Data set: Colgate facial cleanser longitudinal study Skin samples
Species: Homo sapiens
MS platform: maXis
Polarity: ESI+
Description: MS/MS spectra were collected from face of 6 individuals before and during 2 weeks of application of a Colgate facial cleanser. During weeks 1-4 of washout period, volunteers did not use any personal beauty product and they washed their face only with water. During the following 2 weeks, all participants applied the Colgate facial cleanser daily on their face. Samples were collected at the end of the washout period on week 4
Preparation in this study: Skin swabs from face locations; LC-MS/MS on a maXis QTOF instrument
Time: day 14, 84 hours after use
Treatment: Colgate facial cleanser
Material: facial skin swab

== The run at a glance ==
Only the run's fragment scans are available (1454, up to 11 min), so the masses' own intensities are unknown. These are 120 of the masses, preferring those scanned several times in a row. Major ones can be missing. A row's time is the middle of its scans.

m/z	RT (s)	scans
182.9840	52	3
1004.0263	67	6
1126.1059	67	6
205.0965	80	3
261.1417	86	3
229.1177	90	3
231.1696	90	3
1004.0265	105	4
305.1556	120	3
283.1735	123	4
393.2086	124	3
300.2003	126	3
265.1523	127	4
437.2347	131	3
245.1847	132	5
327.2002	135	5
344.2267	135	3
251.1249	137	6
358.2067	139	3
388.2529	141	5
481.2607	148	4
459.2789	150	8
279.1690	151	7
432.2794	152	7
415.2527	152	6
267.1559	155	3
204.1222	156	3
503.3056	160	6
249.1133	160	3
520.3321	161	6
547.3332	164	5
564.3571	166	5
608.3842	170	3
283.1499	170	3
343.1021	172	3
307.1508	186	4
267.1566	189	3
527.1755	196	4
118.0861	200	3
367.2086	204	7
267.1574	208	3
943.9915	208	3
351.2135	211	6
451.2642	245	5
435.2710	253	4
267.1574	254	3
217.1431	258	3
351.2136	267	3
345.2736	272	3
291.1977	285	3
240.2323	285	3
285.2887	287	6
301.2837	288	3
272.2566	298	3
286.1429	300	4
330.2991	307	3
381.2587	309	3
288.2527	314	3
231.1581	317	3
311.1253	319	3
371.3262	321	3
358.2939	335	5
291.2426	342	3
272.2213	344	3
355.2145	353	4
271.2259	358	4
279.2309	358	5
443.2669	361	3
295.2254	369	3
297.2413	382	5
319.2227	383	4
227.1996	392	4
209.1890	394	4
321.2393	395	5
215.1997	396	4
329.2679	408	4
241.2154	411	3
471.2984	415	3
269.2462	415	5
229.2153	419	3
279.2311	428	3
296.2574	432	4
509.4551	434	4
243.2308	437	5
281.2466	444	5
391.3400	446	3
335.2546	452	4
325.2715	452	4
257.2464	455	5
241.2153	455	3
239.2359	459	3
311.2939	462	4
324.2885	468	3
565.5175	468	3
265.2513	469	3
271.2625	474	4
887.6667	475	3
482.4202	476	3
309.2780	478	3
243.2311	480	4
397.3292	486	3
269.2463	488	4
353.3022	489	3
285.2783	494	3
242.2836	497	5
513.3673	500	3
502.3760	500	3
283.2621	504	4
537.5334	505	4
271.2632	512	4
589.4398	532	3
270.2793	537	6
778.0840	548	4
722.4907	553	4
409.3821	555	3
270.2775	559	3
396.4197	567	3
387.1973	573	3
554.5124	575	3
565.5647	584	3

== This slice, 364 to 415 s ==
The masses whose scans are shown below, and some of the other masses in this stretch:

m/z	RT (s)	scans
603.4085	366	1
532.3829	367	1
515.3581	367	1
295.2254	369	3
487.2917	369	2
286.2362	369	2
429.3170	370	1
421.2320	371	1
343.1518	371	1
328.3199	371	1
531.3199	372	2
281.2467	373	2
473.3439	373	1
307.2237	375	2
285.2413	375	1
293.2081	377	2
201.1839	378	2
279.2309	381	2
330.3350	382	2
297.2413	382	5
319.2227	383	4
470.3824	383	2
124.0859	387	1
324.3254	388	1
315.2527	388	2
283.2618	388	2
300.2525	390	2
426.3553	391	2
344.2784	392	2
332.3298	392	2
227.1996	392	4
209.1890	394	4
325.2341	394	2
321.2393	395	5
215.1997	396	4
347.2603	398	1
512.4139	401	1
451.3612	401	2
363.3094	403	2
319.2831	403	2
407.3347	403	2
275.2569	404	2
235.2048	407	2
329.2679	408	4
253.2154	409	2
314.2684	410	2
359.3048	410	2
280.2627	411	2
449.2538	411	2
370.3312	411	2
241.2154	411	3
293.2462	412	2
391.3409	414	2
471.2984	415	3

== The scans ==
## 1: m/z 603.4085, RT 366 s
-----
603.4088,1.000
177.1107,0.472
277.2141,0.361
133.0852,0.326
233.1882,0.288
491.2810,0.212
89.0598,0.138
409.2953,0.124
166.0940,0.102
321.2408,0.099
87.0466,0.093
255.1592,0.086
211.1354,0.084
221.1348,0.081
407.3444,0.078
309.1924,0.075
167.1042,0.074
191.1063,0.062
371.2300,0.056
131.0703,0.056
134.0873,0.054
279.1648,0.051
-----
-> Best ion formula, uncertain: C32H59O10+. Estimated probability 0.82.
Peak formulas, by exact mass:
- 603.4088: C32H59O10+ (precursor)
- 491.2810: C24H43O10+
- 409.2953: C24H41O5+
- 371.2300: C16H35O9+
- 321.2408: C20H33O3+
- 309.1924: C14H29O7+
- 277.2141: C18H29O2+
- 255.1592: C14H23O4+
- 233.1882: C16H25O+
- 191.1063: C12H15O2+
- 177.1107: C8H17O4+
- 133.0852: C6H13O3+
- 131.0703: C6H11O3+
- 89.0598: C4H9O2+
Chance of each structure for C32H58O10 [M+H]+:
- 15% Igepal CA, CC(C)(C)CC(C)(C)c1ccc(OCCOCCOCCOCCOCCOCCOCCOCCOCCO)cc1
- 12% CCCCCCCCc1ccc(OCCOCCOCCOCCOCCOCCOCCOCCOCCO)cc1
- 6% CC(C)CCCCCc1ccc(OCCOCCOCCOCCOCCOCCOCCOCCOCCO)cc1
- 4% CCCCCCCCCCc1ccc(OC(O)COCCOCCOCCOCCOCCOCCOCCO)cc1
- 3% CCCCCCCCCCC(O)(COCCOCCOCCOCCOCCOCCOCCO)Oc1ccccc1
- 60% not listed

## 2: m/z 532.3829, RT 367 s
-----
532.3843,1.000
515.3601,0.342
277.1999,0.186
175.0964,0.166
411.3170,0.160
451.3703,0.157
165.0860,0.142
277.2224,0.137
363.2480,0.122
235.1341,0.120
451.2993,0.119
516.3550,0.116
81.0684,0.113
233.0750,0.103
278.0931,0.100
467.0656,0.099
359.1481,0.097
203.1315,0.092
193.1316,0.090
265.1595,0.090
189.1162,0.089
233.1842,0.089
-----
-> The ion is C28H54NO8+. This scan alone may not settle the call.

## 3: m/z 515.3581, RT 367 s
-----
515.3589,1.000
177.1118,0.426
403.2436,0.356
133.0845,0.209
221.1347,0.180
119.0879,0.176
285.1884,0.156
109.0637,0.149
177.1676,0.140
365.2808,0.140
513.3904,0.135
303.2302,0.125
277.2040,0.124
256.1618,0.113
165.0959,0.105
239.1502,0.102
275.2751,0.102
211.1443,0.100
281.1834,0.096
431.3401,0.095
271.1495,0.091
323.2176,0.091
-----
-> Best ion formula, uncertain: C28H51O8+. This scan alone may not settle the call.

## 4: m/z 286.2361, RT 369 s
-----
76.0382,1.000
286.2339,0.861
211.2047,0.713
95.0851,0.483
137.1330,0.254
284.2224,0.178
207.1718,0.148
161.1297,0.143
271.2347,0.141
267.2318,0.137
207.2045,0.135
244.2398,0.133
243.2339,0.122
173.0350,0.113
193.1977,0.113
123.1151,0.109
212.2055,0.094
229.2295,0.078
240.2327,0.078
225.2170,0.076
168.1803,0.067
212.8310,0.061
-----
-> Precursor loses C2H5NO2 to 211.2047. Formula candidates: C16H32NO3+ 0.93. The first would be C16H31NO3 as [M+H]+. Under C16H32NO3+: peaks explained: 240.2327 C15H30NO+, 211.2047 C14H27O+, 137.1330 C10H17+, 95.0851 C7H11+, 76.0382 C2H6NO2+. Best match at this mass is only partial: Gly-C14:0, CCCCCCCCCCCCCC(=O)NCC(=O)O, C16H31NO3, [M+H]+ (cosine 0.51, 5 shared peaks).

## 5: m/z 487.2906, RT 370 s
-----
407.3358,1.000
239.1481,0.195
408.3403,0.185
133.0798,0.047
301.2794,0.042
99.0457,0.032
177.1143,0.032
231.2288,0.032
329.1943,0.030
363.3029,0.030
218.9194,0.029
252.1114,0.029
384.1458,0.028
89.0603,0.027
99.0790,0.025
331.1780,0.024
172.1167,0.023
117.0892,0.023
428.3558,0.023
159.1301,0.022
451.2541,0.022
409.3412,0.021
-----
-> Best ion formula, uncertain: C22H47O9S+. This ion alone may not settle the call. Estimated probability 0.64.
Peak formulas, by exact mass:
- 407.3358: C22H47O6+ loss of SO3
- 239.1481: C10H23O6+

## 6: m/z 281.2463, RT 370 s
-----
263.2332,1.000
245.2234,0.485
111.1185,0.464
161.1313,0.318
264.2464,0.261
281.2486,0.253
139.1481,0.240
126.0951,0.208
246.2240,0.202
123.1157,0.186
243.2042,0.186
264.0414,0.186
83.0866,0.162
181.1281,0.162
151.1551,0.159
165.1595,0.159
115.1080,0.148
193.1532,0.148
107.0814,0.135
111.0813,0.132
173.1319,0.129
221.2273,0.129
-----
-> The ion is C18H33O2+.

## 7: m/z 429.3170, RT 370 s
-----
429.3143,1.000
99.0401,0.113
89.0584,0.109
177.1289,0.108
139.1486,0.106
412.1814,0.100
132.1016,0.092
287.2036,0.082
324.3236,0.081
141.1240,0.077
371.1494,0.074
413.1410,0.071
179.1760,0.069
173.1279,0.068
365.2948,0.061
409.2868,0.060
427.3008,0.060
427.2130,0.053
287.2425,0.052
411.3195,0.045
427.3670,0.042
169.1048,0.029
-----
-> Best ion formula, uncertain: C22H46NaO6+. This ion alone may not settle the call.

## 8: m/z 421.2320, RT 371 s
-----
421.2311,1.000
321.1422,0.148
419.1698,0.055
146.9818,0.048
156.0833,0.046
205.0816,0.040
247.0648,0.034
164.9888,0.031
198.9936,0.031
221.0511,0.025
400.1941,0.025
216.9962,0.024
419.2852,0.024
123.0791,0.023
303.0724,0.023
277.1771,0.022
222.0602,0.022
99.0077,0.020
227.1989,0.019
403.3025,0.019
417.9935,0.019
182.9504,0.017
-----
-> [M+Na]+ of C18H39O7P; best candidate, uncertain: Tri(butoxyethyl)phosphate, CCCCOCCOP(=O)(OCCOCCCC)OCCOCCCC.

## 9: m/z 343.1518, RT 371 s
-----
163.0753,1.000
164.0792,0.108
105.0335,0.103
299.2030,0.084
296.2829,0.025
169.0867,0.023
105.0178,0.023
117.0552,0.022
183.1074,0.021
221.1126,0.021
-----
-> Likely Di(propylene glycol) dibenzoate, CC(COCC(C)OC(=O)c1ccccc1)OC(=O)c1ccccc1 or a close isomer (C20H22O5, [M+H]+). This scan alone may not settle the call. Estimated probability 0.70.
Peak formulas, by exact mass:
- 163.0753: C10H11O2+
- 105.0335: C7H5O+
Chance of each structure for C20H22O5 [M+H]+:
- 47% Di(propylene glycol) dibenzoate, CC(COCC(C)OC(=O)c1ccccc1)OC(=O)c1ccccc1
- 7% 2-(2-benzoyloxypropoxy)propyl benzoate, CC(COC(=O)c1ccccc1)OCC(C)OC(=O)c1ccccc1
- 6% 3-(3-benzoyloxypropoxy)propyl benzoate, O=C(OCCCOCCCOC(=O)c1ccccc1)c1ccccc1
- 40% not listed

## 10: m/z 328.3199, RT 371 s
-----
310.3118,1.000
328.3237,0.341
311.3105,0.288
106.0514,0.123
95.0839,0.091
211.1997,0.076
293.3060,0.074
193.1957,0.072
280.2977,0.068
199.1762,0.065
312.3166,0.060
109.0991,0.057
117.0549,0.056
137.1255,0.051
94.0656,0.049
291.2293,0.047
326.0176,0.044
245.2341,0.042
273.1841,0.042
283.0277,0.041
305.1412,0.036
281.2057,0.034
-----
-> C20H42NO2+; most likely C20H41NO2 as [M+H]+. No structure assigned. Estimated probability 0.81.
Peak formulas, by exact mass:
- 328.3237: C20H42NO2+ (precursor)
- 310.3118: C20H40NO+ loss of H2O
- 280.2977: C19H38N+ loss of CH4O2
- 94.0656: C6H8N+

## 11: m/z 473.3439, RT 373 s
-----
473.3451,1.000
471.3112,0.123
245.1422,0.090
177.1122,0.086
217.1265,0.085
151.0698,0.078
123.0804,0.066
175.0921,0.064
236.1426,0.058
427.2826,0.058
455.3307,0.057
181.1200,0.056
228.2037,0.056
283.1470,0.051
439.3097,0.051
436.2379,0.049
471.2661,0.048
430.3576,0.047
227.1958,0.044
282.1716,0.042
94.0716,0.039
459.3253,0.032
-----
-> Best ion formula, uncertain: C26H49O7+. This scan alone may not settle the call.

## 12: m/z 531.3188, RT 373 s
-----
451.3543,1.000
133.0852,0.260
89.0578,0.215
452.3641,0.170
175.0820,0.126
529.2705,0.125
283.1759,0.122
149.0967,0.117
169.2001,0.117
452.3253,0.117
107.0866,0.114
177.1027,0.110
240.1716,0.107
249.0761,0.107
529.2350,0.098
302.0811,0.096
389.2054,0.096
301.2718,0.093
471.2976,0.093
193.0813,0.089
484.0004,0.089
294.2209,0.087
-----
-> Best ion formula, uncertain: C24H51O10S+. This scan alone may not settle the call. Much of the strong signal is not assigned to this ion.

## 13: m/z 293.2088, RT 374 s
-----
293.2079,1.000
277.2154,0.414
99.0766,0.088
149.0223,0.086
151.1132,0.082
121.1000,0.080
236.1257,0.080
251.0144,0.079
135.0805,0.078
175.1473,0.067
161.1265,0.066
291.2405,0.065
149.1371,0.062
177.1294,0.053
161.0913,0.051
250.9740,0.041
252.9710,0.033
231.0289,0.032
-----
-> The ion is C16H30NaO3+. This ion alone may not settle the call.

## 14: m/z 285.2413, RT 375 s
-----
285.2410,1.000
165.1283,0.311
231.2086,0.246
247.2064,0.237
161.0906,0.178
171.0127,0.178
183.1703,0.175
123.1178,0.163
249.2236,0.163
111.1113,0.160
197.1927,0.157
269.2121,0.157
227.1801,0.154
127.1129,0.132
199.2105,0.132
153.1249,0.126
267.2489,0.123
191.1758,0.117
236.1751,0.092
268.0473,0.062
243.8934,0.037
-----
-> Best ion formula, uncertain: C17H33O3+. This scan alone may not settle the call.

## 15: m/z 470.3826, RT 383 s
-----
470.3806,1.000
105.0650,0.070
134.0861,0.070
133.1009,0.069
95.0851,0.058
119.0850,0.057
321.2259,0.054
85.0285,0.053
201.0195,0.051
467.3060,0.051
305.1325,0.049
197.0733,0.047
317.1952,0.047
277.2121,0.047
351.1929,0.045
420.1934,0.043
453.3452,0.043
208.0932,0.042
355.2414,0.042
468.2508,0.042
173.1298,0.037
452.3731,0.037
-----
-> Best ion formula, uncertain: C27H52NO5+. This spectrum alone may not be enough to confirm it.

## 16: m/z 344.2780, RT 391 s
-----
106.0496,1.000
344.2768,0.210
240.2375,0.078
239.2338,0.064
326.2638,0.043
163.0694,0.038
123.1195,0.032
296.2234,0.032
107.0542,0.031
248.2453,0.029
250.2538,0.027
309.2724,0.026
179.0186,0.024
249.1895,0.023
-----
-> The ion is C19H38NO4+. Estimated probability 1.00.
Peak formulas, by exact mass:
- 344.2768: C19H38NO4+ (precursor)
- 106.0496: C3H8NO3+

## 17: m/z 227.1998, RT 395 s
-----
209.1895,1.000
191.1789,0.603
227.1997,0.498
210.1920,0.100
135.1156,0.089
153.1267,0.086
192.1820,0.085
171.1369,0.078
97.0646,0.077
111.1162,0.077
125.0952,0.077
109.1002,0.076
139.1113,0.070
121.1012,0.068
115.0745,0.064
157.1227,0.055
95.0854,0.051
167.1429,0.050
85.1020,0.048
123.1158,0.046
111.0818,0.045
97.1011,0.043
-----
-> The ion is C14H27O2+. Estimated probability 1.00.
Peak formulas, by exact mass:
- 227.1997: C14H27O2+ (precursor)
- 209.1895: C14H25O+ loss of H2O
- 191.1789: C14H23+ loss of 2 H2O
- 171.1369: C10H19O2+ loss of C4H8
- 167.1429: C11H19O+ loss of C3H8O
- 157.1227: C9H17O2+ loss of C5H10
- 153.1267: C10H17O+ loss of C4H10O
- 139.1113: C9H15O+ loss of C5H12O
- 125.0952: C8H13O+
- 123.1158: C9H15+
- 121.1012: C9H13+
- 115.0745: C6H11O2+
- 111.1162: C8H15+
- 109.1002: C8H13+
- 97.1011: C7H13+
- 97.0646: C6H9O+
- 95.0854: C7H11+
- 85.1020: C6H13+

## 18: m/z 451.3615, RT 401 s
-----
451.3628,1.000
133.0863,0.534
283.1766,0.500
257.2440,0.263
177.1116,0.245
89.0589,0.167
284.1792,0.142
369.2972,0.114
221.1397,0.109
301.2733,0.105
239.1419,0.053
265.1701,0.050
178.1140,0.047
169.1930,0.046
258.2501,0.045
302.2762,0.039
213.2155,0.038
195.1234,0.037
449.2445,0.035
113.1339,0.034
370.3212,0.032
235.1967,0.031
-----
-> C24H51O7+; most likely C24H50O7 as [M+H]+. No structure assigned. Estimated probability 0.94. Class: Organooxygen compounds.
Peak formulas, by exact mass:
- 451.3628: C24H51O7+ (precursor)
- 369.2972: C22H41O4+
- 301.2733: C18H37O3+
- 283.1766: C12H27O7+
- 195.1234: C8H19O5+
Chance of each structure for C24H50O7 [M+H]+:
- 46% Hexaethylene glycol monododecyl ether, CCCCCCCCCCCCOCCOCCOCCOCCOCCOCCO
- 54% not listed

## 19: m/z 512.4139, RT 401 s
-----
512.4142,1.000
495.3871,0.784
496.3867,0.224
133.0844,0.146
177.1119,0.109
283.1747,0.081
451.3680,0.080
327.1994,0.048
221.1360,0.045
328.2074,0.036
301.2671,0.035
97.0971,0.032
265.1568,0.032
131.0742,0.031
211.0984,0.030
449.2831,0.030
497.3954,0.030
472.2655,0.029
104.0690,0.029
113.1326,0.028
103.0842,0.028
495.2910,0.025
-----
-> The ion is C26H58NO8+. Estimated probability 0.99. Class: Organooxygen compounds.
Peak formulas, by exact mass:
- 512.4142: C26H58NO8+ (precursor)
- 496.3867: C25H54NO8+ loss of CH4
- 495.3871: C26H55O8+ loss of NH3
- 327.1994: C14H31O8+
- 283.1747: C12H27O7+
- 177.1119: C8H17O4+
- 133.0844: C6H13O3+

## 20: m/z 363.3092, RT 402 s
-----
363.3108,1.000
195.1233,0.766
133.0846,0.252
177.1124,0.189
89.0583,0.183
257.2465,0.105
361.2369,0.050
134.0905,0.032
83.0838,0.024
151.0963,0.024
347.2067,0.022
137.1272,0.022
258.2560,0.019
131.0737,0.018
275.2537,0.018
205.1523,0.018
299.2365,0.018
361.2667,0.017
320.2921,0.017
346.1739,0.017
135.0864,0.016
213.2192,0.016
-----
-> Formula C20H42O5, ion [M+H]+. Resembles 3,6,9,12-Tetraoxatetracosan-1-ol (C(CCCCCCCCCC)COCCOCCOCCOCCO) but not peak for peak; possibly an isomer. Chain isomers are possible.
Peak formulas, by exact mass:
- 363.3108: C20H43O5+ (precursor)
- 257.2465: C16H33O2+
- 213.2192: C14H29O+
- 195.1233: C8H19O5+
- 151.0963: C6H15O4+

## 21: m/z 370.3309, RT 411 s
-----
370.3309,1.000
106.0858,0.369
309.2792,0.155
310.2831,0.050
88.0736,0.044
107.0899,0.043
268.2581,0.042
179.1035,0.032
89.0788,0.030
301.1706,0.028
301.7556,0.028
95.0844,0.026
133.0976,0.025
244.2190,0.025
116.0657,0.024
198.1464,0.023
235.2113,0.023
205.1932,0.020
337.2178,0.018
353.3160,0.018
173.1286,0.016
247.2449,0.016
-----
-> The ion is C22H44NO3+. Estimated probability 0.99.
Peak formulas, by exact mass:
- 370.3309: C22H44NO3+ (precursor)
- 309.2792: C20H37O2+ loss of C2H7NO
- 106.0858: C4H12NO2+
- 95.0844: C7H11+

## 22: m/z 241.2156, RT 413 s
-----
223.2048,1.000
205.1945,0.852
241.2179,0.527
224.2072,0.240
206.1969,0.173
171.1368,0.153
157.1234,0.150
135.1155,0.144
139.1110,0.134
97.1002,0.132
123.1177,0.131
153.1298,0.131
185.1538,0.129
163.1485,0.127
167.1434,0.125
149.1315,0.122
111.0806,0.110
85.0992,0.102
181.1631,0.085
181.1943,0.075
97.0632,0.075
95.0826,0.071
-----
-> C15H29O2+; most likely C15H28O2 as [M+H]+. No structure assigned. Estimated probability 0.94.
Peak formulas, by exact mass:
- 241.2179: C15H29O2+ (precursor)
- 223.2048: C15H27O+ loss of H2O
- 205.1945: C15H25+ loss of 2 H2O
- 185.1538: C11H21O2+ loss of C4H8
- 181.1943: C13H25+ loss of C2H4O2
- 171.1368: C10H19O2+ loss of C5H10
- 167.1434: C11H19O+ loss of C4H10O
- 163.1485: C12H19+
- 157.1234: C9H17O2+ loss of C6H12
- 139.1110: C9H15O+
- 123.1177: C9H15+
- 111.0806: C7H11O+
- 97.1002: C7H13+

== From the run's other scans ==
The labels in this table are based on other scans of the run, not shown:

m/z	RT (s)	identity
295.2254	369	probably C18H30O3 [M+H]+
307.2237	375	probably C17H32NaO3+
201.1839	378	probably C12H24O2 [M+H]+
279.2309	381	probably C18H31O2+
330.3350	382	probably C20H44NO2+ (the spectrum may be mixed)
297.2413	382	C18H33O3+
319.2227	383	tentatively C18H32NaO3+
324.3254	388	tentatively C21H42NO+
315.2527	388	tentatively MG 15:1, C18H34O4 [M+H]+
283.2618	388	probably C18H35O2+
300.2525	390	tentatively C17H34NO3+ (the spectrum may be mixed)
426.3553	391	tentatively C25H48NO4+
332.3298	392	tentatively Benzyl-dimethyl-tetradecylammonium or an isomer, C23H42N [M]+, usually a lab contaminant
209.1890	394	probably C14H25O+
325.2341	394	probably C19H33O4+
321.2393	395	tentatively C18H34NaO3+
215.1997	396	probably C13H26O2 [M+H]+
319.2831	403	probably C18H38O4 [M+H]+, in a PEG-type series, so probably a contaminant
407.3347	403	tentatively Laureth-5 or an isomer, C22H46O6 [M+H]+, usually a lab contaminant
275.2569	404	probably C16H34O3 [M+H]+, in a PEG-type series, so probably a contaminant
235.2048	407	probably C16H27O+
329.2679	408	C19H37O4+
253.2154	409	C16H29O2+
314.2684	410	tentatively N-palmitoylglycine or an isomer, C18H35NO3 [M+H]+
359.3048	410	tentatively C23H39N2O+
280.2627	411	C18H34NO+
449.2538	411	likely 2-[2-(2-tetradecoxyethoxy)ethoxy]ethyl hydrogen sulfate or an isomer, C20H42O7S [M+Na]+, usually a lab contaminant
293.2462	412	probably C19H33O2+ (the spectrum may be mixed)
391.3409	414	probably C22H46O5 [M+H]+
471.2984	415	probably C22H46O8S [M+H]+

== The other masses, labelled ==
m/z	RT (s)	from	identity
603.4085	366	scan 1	tentatively C32H59O10+
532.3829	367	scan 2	probably C28H54NO8+
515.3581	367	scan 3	tentatively C28H51O8+
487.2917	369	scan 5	tentatively C22H47O9S+
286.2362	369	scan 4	not assigned
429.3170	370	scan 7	tentatively C22H46NaO6+
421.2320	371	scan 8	tentatively Tri(butoxyethyl)phosphate, C18H39O7P [M+Na]+, usually a lab contaminant
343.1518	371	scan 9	likely Di(propylene glycol) dibenzoate or an isomer, C20H22O5 [M+H]+, usually a lab contaminant
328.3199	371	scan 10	probably C20H41NO2 [M+H]+
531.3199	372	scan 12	tentatively C24H51O10S+ (the spectrum may be mixed)
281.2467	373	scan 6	probably C18H33O2+
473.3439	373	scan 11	tentatively C26H49O7+
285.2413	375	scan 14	tentatively C17H33O3+
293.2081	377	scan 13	probably C16H30NaO3+
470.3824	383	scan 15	tentatively C27H52NO5+
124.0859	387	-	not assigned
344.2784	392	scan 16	C19H38NO4+
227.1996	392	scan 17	C14H27O2+
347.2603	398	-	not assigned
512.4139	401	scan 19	C26H58NO8+
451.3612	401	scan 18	probably C24H50O7 [M+H]+, in a PEG-type series, so probably a contaminant
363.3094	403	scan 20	tentatively 3,6,9,12-Tetraoxatetracosan-1-ol or an isomer, C20H42O5 [M+H]+, usually a lab contaminant
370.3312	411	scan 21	C22H44NO3+
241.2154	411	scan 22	probably C15H28O2 [M+H]+